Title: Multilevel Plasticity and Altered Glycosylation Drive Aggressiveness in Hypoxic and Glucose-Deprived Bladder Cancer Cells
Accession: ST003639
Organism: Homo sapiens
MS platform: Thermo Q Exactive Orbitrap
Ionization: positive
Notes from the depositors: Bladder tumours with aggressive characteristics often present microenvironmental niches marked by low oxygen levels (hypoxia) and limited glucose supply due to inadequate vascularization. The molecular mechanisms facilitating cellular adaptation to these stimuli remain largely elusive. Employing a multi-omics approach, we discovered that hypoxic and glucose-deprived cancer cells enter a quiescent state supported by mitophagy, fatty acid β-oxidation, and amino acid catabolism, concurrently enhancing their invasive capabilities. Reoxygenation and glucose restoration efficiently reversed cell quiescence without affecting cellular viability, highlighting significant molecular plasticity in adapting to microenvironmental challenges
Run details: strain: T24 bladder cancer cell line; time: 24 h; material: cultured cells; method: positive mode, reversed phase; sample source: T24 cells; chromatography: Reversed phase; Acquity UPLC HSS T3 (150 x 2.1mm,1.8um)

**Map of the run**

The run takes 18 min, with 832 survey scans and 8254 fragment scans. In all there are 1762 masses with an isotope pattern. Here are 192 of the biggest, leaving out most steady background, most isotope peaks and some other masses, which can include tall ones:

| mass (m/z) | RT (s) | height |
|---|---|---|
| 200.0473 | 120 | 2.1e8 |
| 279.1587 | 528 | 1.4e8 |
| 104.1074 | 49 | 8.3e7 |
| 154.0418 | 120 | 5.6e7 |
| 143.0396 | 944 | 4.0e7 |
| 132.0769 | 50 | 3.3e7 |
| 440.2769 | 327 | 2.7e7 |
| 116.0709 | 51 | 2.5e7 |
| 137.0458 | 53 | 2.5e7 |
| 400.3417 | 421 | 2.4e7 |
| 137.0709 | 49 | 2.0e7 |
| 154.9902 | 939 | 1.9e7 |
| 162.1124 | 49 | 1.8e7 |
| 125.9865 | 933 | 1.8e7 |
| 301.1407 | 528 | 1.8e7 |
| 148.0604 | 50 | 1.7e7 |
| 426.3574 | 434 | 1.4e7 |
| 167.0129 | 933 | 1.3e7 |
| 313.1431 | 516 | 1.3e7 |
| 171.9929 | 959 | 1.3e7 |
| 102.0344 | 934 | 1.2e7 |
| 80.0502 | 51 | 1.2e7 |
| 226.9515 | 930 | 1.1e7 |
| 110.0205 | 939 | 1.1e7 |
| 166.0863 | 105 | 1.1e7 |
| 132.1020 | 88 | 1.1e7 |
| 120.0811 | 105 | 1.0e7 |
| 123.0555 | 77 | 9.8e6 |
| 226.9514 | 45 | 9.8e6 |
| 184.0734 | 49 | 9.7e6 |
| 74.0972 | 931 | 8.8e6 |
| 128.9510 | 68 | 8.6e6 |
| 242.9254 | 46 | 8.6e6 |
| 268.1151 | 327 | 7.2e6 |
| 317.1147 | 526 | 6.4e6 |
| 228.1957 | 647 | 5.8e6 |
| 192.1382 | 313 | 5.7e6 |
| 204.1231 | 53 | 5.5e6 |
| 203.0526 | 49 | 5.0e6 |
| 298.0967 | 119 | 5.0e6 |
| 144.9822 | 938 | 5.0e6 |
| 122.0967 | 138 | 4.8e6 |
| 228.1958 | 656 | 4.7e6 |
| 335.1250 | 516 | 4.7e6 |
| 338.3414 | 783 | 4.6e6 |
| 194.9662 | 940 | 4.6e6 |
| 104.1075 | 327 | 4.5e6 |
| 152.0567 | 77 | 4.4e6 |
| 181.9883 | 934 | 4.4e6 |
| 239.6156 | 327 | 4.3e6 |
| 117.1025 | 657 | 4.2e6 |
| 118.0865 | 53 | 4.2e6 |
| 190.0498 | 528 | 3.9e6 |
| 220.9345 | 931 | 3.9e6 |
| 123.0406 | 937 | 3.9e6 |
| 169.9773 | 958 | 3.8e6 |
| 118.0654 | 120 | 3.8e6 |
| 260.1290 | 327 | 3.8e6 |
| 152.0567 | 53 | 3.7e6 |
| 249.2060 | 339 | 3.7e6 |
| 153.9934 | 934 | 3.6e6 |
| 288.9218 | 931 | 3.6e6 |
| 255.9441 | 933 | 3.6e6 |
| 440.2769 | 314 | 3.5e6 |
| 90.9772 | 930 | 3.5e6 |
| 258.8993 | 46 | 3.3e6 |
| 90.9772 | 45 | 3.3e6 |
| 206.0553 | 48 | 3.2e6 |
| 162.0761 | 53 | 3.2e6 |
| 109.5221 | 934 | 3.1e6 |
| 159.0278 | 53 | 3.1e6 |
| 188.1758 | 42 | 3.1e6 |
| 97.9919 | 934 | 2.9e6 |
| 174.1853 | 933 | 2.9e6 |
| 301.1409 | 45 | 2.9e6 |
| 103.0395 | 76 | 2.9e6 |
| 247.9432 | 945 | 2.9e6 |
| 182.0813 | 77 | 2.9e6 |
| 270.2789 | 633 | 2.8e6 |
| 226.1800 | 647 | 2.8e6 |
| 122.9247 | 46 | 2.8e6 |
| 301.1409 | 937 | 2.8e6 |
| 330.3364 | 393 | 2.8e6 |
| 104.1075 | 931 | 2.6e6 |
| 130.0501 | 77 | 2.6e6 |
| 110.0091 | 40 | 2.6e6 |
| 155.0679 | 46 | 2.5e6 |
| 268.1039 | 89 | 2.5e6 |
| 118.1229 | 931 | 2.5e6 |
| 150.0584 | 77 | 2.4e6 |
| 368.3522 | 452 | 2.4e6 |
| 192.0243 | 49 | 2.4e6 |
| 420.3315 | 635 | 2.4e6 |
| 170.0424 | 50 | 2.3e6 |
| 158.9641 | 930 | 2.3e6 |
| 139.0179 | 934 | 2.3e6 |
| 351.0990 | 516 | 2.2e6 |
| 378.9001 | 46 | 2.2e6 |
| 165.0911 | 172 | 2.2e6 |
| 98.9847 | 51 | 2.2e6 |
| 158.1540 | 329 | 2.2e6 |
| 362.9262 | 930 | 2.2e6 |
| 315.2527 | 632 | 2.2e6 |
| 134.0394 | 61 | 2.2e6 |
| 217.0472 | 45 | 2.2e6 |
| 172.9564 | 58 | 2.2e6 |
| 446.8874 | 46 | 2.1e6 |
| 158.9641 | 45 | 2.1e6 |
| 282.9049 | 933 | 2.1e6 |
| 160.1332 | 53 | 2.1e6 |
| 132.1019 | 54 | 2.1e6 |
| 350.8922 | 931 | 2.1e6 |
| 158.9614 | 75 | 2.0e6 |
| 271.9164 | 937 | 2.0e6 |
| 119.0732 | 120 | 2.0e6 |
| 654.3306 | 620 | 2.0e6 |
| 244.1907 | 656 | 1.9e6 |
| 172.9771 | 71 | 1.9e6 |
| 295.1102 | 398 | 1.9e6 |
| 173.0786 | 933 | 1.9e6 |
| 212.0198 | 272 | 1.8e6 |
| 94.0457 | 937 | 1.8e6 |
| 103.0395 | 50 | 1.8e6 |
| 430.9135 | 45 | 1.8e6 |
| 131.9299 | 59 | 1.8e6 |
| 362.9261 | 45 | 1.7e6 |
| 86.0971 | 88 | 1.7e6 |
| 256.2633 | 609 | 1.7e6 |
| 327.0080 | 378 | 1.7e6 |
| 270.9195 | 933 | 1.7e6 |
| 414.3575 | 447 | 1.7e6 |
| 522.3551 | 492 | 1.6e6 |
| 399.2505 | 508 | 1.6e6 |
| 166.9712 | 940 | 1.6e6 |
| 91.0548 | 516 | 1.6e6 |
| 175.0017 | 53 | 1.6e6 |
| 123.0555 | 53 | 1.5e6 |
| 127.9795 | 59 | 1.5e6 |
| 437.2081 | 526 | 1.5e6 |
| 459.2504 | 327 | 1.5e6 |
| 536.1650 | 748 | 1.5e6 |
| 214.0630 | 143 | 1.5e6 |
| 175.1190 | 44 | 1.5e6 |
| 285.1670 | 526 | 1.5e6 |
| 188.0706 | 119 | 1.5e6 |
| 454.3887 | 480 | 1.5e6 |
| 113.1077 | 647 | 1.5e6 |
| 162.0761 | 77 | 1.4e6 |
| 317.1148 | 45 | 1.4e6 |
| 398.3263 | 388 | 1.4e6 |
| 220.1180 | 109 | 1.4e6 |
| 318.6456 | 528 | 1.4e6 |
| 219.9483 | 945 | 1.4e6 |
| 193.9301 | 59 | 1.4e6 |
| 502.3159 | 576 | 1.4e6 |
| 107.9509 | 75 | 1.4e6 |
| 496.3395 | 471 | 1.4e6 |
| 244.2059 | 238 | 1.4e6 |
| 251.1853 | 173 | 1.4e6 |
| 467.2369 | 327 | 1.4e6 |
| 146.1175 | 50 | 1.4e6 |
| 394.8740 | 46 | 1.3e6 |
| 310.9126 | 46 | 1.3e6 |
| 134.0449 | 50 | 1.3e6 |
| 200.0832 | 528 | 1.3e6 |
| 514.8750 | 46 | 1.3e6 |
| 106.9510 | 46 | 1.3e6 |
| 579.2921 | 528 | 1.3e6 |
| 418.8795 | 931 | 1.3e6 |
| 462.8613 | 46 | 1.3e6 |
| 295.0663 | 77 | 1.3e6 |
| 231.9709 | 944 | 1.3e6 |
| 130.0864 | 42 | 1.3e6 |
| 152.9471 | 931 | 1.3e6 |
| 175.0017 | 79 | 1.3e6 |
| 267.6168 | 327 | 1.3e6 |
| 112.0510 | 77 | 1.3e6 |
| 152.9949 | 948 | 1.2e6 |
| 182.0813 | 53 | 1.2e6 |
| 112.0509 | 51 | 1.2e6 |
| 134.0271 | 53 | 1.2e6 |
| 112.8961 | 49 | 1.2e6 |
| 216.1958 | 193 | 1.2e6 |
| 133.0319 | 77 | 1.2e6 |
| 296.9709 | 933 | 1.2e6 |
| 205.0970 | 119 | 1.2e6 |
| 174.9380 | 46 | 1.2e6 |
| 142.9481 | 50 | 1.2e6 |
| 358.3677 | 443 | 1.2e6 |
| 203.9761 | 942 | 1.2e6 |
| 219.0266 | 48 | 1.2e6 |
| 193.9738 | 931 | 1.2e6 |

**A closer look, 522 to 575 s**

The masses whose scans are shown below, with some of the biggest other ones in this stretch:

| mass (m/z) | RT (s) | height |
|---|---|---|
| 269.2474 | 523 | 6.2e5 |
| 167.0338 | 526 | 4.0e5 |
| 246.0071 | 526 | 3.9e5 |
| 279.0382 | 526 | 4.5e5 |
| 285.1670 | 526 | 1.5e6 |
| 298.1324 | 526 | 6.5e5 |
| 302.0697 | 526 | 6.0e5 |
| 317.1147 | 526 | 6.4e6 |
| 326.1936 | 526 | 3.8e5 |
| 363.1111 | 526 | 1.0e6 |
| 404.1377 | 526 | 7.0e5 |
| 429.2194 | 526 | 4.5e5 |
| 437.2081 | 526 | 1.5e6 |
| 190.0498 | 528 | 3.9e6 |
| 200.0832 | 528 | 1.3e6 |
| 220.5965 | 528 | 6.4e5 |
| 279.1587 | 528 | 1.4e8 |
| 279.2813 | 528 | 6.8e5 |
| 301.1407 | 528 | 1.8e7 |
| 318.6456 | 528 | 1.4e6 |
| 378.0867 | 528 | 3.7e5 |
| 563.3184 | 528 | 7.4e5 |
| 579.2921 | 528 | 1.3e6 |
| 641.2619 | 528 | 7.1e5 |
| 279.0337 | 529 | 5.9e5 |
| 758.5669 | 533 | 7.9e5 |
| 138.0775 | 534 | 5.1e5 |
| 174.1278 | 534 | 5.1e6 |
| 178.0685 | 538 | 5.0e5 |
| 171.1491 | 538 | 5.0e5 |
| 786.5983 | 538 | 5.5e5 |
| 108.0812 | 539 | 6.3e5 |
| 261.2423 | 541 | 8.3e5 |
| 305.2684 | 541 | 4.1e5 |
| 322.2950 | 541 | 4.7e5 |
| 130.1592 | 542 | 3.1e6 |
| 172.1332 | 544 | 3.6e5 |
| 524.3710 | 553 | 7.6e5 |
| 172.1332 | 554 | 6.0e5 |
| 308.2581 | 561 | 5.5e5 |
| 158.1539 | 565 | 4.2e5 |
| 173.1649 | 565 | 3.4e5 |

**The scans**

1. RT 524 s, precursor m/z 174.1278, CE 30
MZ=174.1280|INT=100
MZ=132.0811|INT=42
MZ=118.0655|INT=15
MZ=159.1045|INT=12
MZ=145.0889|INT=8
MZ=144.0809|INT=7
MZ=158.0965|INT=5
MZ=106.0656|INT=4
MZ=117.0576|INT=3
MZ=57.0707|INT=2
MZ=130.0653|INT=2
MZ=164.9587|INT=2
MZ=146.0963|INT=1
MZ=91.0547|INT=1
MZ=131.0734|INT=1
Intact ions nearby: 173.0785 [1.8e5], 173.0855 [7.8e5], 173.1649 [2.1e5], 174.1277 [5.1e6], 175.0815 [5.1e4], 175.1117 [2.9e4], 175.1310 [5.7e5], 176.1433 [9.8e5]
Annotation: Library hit: 2,2,4-Trimethyl-1,2-dihydroquinoline; C12H15N; [M+H]+; CC1=CC(C)(C)Nc2ccccc21.
Peak assignments:
- m/z 174.1280 C12H16N+ (precursor)
- m/z 159.1045 C11H13N+•
- m/z 158.0965 C11H12N+ loss of CH4
- m/z 145.0889 C10H11N+•
- m/z 144.0809 C10H10N+ loss of C2H6
- m/z 132.0811 C9H10N+ loss of C3H6
- m/z 118.0655 C8H8N+ loss of C4H8

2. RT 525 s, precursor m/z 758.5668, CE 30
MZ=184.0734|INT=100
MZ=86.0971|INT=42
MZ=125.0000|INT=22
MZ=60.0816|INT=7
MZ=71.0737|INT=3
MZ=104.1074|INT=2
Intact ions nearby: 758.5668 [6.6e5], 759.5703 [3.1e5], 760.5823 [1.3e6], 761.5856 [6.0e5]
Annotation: Level 3: PC 34:2 | C42H80NO8P | [M+H]+.
Peak assignments:
- m/z 184.0734 C5H15NO4P+
- m/z 125.0000 C2H6O4P+
- m/z 86.0971 C5H12N+
- m/z 60.0816 C3H10N+

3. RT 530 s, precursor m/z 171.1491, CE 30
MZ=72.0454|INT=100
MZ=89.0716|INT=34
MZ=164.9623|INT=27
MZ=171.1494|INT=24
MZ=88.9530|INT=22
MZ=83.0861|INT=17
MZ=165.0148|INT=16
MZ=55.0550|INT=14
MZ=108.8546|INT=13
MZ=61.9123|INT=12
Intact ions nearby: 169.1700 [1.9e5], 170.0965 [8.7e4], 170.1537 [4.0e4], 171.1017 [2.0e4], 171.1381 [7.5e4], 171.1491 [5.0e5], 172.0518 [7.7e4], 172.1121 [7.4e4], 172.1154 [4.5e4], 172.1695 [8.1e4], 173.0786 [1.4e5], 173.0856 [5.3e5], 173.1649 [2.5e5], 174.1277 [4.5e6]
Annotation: C9H19N2O+; most likely C9H18N2O as [M+H]+. No structure assigned.
Ranked candidates for C9H18N2O [M+H]+:
- 3-Cyclohexyl-1,1-dimethylurea, CN(C)C(=O)NC1CCCCC1: 25%
- something else: 75%
Peak assignments:
- m/z 171.1494 C9H19N2O+ (precursor)
- m/z 89.0716 C3H9N2O+ loss of C6H10
- m/z 83.0861 C6H11+ loss of C3H8N2O
- m/z 72.0454 C3H6NO+ loss of C6H13N
- m/z 55.0550 C4H7+

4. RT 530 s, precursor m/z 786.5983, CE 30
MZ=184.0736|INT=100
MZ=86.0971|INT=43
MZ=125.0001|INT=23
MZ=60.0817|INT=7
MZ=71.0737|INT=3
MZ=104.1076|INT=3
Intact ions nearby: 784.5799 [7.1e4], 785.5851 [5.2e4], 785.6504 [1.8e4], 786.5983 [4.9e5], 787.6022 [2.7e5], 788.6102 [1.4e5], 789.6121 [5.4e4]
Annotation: PC 36:2, C44H84NO8P, [M+H]+; phosphatidylcholine by its class-specific fragments.
Peak assignments:
- m/z 184.0736 C5H15NO4P+
- m/z 125.0001 C2H6O4P+
- m/z 86.0971 C5H12N+
- m/z 60.0817 C3H10N+

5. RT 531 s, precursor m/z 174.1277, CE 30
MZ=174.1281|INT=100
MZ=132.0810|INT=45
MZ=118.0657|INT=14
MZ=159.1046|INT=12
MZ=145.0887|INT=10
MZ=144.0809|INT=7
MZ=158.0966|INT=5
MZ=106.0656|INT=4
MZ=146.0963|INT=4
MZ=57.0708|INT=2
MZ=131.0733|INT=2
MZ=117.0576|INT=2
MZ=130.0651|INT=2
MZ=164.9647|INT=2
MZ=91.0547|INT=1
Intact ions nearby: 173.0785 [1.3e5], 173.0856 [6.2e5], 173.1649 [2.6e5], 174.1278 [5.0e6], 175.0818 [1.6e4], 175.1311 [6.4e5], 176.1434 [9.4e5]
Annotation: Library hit: 2,2,4-Trimethyl-1,2-dihydroquinoline; C12H15N; [M+H]+; N1c2ccccc2C(C)=CC1(C)C.
Peak assignments:
- m/z 174.1281 C12H16N+ (precursor)
- m/z 159.1046 C11H13N+•
- m/z 158.0966 C11H12N+ loss of CH4
- m/z 145.0887 C10H11N+•
- m/z 144.0809 C10H10N+ loss of C2H6
- m/z 132.0810 C9H10N+ loss of C3H6
- m/z 118.0657 C8H8N+ loss of C4H8

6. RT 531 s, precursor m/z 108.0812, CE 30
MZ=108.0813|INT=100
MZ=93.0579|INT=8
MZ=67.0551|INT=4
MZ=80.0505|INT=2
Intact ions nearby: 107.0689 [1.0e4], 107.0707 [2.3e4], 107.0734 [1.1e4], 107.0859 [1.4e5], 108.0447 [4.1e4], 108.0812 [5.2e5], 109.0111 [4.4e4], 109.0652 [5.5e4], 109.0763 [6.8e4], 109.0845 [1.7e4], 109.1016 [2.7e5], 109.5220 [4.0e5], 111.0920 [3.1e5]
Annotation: Composition C7H10N+; not identified further.
Peak assignments:
- m/z 108.0813 C7H10N+ (precursor)
- m/z 93.0579 C6H7N+•
- m/z 80.0505 C5H6N+ loss of C2H4
- m/z 67.0551 C5H7+ loss of C2H3N

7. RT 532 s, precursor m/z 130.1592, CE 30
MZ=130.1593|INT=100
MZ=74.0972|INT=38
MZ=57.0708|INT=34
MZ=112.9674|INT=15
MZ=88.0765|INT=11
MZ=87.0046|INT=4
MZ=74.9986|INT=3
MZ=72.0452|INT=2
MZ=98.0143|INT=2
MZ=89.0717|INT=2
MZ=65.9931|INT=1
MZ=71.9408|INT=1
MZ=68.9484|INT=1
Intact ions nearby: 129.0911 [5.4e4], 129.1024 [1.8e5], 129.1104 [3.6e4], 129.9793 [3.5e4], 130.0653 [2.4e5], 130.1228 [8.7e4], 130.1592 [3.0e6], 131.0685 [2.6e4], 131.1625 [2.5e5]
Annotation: Composition C8H20N+; not identified further. Class: Organonitrogen compounds.
Peak assignments:
- m/z 130.1593 C8H20N+ (precursor)
- m/z 74.0972 C4H12N+ loss of C4H8
- m/z 57.0708 C4H9+ loss of C4H11N

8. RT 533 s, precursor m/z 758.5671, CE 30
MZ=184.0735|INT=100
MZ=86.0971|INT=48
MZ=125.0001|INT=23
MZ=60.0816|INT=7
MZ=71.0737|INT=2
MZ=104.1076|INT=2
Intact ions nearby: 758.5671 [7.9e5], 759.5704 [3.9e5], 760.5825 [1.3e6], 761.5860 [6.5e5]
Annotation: Level 3: PC 34:2 | C42H80NO8P | [M+H]+.
Peak assignments:
- m/z 184.0735 C5H15NO4P+
- m/z 125.0001 C2H6O4P+
- m/z 86.0971 C5H12N+
- m/z 60.0816 C3H10N+

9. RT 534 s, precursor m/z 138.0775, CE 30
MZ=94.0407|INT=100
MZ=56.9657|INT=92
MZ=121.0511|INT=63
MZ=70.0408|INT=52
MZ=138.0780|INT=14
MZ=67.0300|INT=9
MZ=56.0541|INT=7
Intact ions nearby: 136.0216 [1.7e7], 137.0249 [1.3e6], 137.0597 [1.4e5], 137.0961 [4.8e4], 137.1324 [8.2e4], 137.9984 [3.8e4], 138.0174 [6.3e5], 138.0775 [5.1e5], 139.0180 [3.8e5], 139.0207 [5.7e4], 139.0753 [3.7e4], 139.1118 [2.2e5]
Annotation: Composition C5H8N5+; not identified further.
Peak assignments:
- m/z 138.0780 C5H8N5+ (precursor)
- m/z 121.0511 C5H5N4+ loss of NH3
- m/z 94.0407 C4H4N3+ loss of CH4N2
- m/z 67.0300 C3H3N2+ loss of C2H5N3

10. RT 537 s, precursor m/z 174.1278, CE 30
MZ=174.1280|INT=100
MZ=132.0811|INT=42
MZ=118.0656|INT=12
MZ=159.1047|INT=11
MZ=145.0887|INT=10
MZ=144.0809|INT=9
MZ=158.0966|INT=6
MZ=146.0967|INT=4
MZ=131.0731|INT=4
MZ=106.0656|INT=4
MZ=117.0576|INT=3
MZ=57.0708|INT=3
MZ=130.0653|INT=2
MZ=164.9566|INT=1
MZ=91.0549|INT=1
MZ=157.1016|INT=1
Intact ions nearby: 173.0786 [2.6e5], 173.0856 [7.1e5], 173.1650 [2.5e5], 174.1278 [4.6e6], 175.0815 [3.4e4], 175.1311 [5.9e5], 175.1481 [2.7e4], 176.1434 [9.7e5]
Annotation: Level 2: 2,2,4-Trimethyl-1,2-dihydroquinoline | C12H15N | [M+H]+ | CC1=CC(C)(C)Nc2ccccc21.
Peak assignments:
- m/z 174.1280 C12H16N+ (precursor)
- m/z 159.1047 C11H13N+•
- m/z 158.0966 C11H12N+ loss of CH4
- m/z 157.1016 C12H13+ loss of NH3
- m/z 146.0967 C10H12N+ loss of C2H4
- m/z 145.0887 C10H11N+•
- m/z 144.0809 C10H10N+ loss of C2H6
- m/z 132.0811 C9H10N+ loss of C3H6
- m/z 130.0653 C9H8N+ loss of C3H8
- m/z 118.0656 C8H8N+ loss of C4H8
- m/z 106.0656 C7H8N+ loss of C5H8
- m/z 91.0549 C7H7+ loss of C5H9N
- m/z 57.0708 C4H9+

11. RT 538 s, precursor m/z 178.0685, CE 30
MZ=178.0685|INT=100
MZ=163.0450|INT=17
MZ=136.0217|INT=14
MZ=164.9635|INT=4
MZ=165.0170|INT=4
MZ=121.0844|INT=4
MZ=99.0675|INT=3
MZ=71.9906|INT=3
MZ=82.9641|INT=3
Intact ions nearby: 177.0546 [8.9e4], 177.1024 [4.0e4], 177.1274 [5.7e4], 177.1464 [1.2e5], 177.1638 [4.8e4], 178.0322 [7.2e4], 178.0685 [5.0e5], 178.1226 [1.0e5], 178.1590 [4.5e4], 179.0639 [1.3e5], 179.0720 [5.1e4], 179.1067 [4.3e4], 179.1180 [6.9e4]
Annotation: C10H12NS+; most likely C10H11NS as [M+H]+. No structure assigned.
Ranked candidates for C10H11NS [M+H]+:
- 2-propan-2-yl-1,3-benzothiazole, CC(C)c1nc2ccccc2s1: 7%
- 2-propan-2-ylthieno[2,3-b]pyridine, CC(C)c1cc2cccnc2s1: 4%
- something else: 89%
Peak assignments:
- m/z 178.0685 C10H12NS+ (precursor)
- m/z 163.0450 C9H9NS+•
- m/z 136.0217 C7H6NS+ loss of C3H6
- m/z 71.9906 C2H2NS+

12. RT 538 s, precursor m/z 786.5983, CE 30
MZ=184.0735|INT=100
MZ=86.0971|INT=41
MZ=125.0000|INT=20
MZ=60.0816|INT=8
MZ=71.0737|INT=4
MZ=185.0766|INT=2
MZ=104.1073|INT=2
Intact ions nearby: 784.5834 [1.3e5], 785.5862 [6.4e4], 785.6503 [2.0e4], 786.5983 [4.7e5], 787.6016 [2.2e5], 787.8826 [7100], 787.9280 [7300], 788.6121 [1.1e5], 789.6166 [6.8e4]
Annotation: phosphatidylcholine; PC 36:2; C44H84NO8P; [M+H]+.
Peak assignments:
- m/z 184.0735 C5H15NO4P+
- m/z 125.0000 C2H6O4P+
- m/z 86.0971 C5H12N+
- m/z 60.0816 C3H10N+

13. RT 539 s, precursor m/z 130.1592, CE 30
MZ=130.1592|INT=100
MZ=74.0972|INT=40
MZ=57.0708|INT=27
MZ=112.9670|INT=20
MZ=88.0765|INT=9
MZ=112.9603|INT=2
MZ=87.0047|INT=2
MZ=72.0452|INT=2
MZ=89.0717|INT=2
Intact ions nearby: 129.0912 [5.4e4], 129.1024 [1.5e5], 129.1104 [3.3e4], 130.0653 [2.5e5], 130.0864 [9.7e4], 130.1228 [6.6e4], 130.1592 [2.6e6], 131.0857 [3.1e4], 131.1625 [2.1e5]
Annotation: Composition C8H20N+; not identified further.
Peak assignments:
- m/z 130.1592 C8H20N+ (precursor)
- m/z 74.0972 C4H12N+ loss of C4H8
- m/z 57.0708 C4H9+ loss of C4H11N

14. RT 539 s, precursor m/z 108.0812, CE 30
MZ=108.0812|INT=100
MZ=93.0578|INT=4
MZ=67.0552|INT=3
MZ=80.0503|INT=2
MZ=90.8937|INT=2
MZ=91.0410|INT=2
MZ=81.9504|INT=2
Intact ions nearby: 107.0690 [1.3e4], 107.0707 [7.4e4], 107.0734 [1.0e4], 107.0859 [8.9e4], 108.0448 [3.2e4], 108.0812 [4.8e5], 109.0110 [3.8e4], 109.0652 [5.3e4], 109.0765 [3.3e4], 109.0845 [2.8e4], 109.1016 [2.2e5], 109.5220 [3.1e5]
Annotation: Composition C7H10N+; not identified further.
Peak assignments:
- m/z 108.0812 C7H10N+ (precursor)
- m/z 93.0578 C6H7N+•
- m/z 80.0503 C5H6N+ loss of C2H4
- m/z 67.0552 C5H7+ loss of C2H3N

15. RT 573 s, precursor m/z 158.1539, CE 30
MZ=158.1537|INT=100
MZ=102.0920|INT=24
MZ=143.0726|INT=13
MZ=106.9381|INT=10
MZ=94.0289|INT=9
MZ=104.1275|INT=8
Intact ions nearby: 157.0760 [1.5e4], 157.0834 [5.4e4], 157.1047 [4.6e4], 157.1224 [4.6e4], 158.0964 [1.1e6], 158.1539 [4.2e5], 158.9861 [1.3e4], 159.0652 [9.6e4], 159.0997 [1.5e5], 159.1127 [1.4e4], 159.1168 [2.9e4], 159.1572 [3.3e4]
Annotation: Composition C9H20NO+; not identified further. The spectrum may be mixed.

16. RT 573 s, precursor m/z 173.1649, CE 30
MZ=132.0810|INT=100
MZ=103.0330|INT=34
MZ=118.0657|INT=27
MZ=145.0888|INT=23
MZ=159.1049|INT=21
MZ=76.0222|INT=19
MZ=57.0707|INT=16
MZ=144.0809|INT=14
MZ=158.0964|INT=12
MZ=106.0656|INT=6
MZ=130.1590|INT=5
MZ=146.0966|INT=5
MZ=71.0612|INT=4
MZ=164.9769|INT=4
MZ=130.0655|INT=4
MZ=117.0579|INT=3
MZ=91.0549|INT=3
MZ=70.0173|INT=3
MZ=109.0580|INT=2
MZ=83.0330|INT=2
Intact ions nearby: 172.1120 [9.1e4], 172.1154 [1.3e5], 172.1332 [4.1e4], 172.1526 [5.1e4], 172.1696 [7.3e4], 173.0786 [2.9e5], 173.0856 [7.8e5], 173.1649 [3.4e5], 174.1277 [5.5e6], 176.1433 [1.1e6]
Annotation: Small ions: 130.1590 C8H20N+, 57.0707 C4H9+. The spectrum may be mixed.

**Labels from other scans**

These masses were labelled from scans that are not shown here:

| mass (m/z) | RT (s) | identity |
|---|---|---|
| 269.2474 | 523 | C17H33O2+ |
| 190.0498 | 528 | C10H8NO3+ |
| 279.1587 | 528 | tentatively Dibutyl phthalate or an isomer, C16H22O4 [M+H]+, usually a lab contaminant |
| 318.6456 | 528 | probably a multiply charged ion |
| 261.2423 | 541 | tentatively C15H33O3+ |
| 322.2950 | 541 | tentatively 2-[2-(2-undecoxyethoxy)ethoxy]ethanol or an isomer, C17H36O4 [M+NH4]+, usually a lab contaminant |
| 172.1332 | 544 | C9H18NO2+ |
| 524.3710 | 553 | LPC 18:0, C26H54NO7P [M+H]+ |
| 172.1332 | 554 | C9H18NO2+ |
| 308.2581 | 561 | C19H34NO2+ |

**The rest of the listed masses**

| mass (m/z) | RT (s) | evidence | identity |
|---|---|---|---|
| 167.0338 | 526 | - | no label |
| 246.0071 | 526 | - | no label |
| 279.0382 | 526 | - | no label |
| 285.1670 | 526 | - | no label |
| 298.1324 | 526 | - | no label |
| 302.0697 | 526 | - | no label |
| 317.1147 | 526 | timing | probably [M+K]+ of the molecule that gives 279.1587 (tentatively Dibutyl phthalate or an isomer), usually a lab contaminant |
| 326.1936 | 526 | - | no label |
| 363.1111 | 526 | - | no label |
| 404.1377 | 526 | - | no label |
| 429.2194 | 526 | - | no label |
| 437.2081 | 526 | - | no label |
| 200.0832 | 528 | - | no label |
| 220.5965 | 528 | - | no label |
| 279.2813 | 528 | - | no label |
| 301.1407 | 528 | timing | probably [M+Na]+ of the molecule that gives 279.1587 (tentatively Dibutyl phthalate or an isomer), usually a lab contaminant |
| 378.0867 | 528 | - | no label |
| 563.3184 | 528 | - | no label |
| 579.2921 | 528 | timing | probably [2M+Na]+ of the molecule that gives 279.1587 (tentatively Dibutyl phthalate or an isomer), usually a lab contaminant |
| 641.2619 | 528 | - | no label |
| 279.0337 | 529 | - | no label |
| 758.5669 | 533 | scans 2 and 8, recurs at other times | PC 34:2, C42H80NO8P [M+H]+ (perhaps background, or a peak's tail) |
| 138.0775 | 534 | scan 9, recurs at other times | C5H8N5+ (perhaps background, or a peak's tail) |
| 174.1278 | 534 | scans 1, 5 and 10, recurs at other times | putatively 2,2,4-Trimethyl-1,2-dihydroquinoline, C12H15N [M+H]+, usually a lab contaminant (perhaps background, or a peak's tail) |
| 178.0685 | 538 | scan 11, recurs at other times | probably C10H11NS [M+H]+ (perhaps background, or a peak's tail) |
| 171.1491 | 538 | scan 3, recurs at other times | probably C9H18N2O [M+H]+ (perhaps background, or a peak's tail) |
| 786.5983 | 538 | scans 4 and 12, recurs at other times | PC 36:2, C44H84NO8P [M+H]+ (perhaps background, or a peak's tail) |
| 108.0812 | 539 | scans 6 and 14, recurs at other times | C7H10N+ (perhaps background, or a peak's tail) |
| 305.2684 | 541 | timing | probably [M+H]+ of the molecule that gives 322.2950 (tentatively 2-[2-(2-undecoxyethoxy)ethoxy]ethanol or an isomer), usually a lab contaminant |
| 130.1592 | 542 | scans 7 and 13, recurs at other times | C8H20N+ (perhaps background, or a peak's tail) |
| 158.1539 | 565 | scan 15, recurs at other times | probably C9H20NO+ (the spectrum may be mixed) (perhaps background, or a peak's tail) |
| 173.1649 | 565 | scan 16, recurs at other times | no label (perhaps background, or a peak's tail) |

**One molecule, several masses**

- At 528 s, 4 masses probably come from one molecule, tentatively Dibutyl phthalate or an isomer (C16H22O4), usually a lab contaminant: 279.1587 [M+H]+, 301.1407 [M+Na]+, 317.1147 [M+K]+ and 579.2921 [2M+Na]+.
- At 541 s, 2 masses probably come from one molecule, tentatively 2-[2-(2-undecoxyethoxy)ethoxy]ethanol or an isomer (C17H36O4), usually a lab contaminant: 322.2950 [M+NH4]+ and 305.2684 [M+H]+.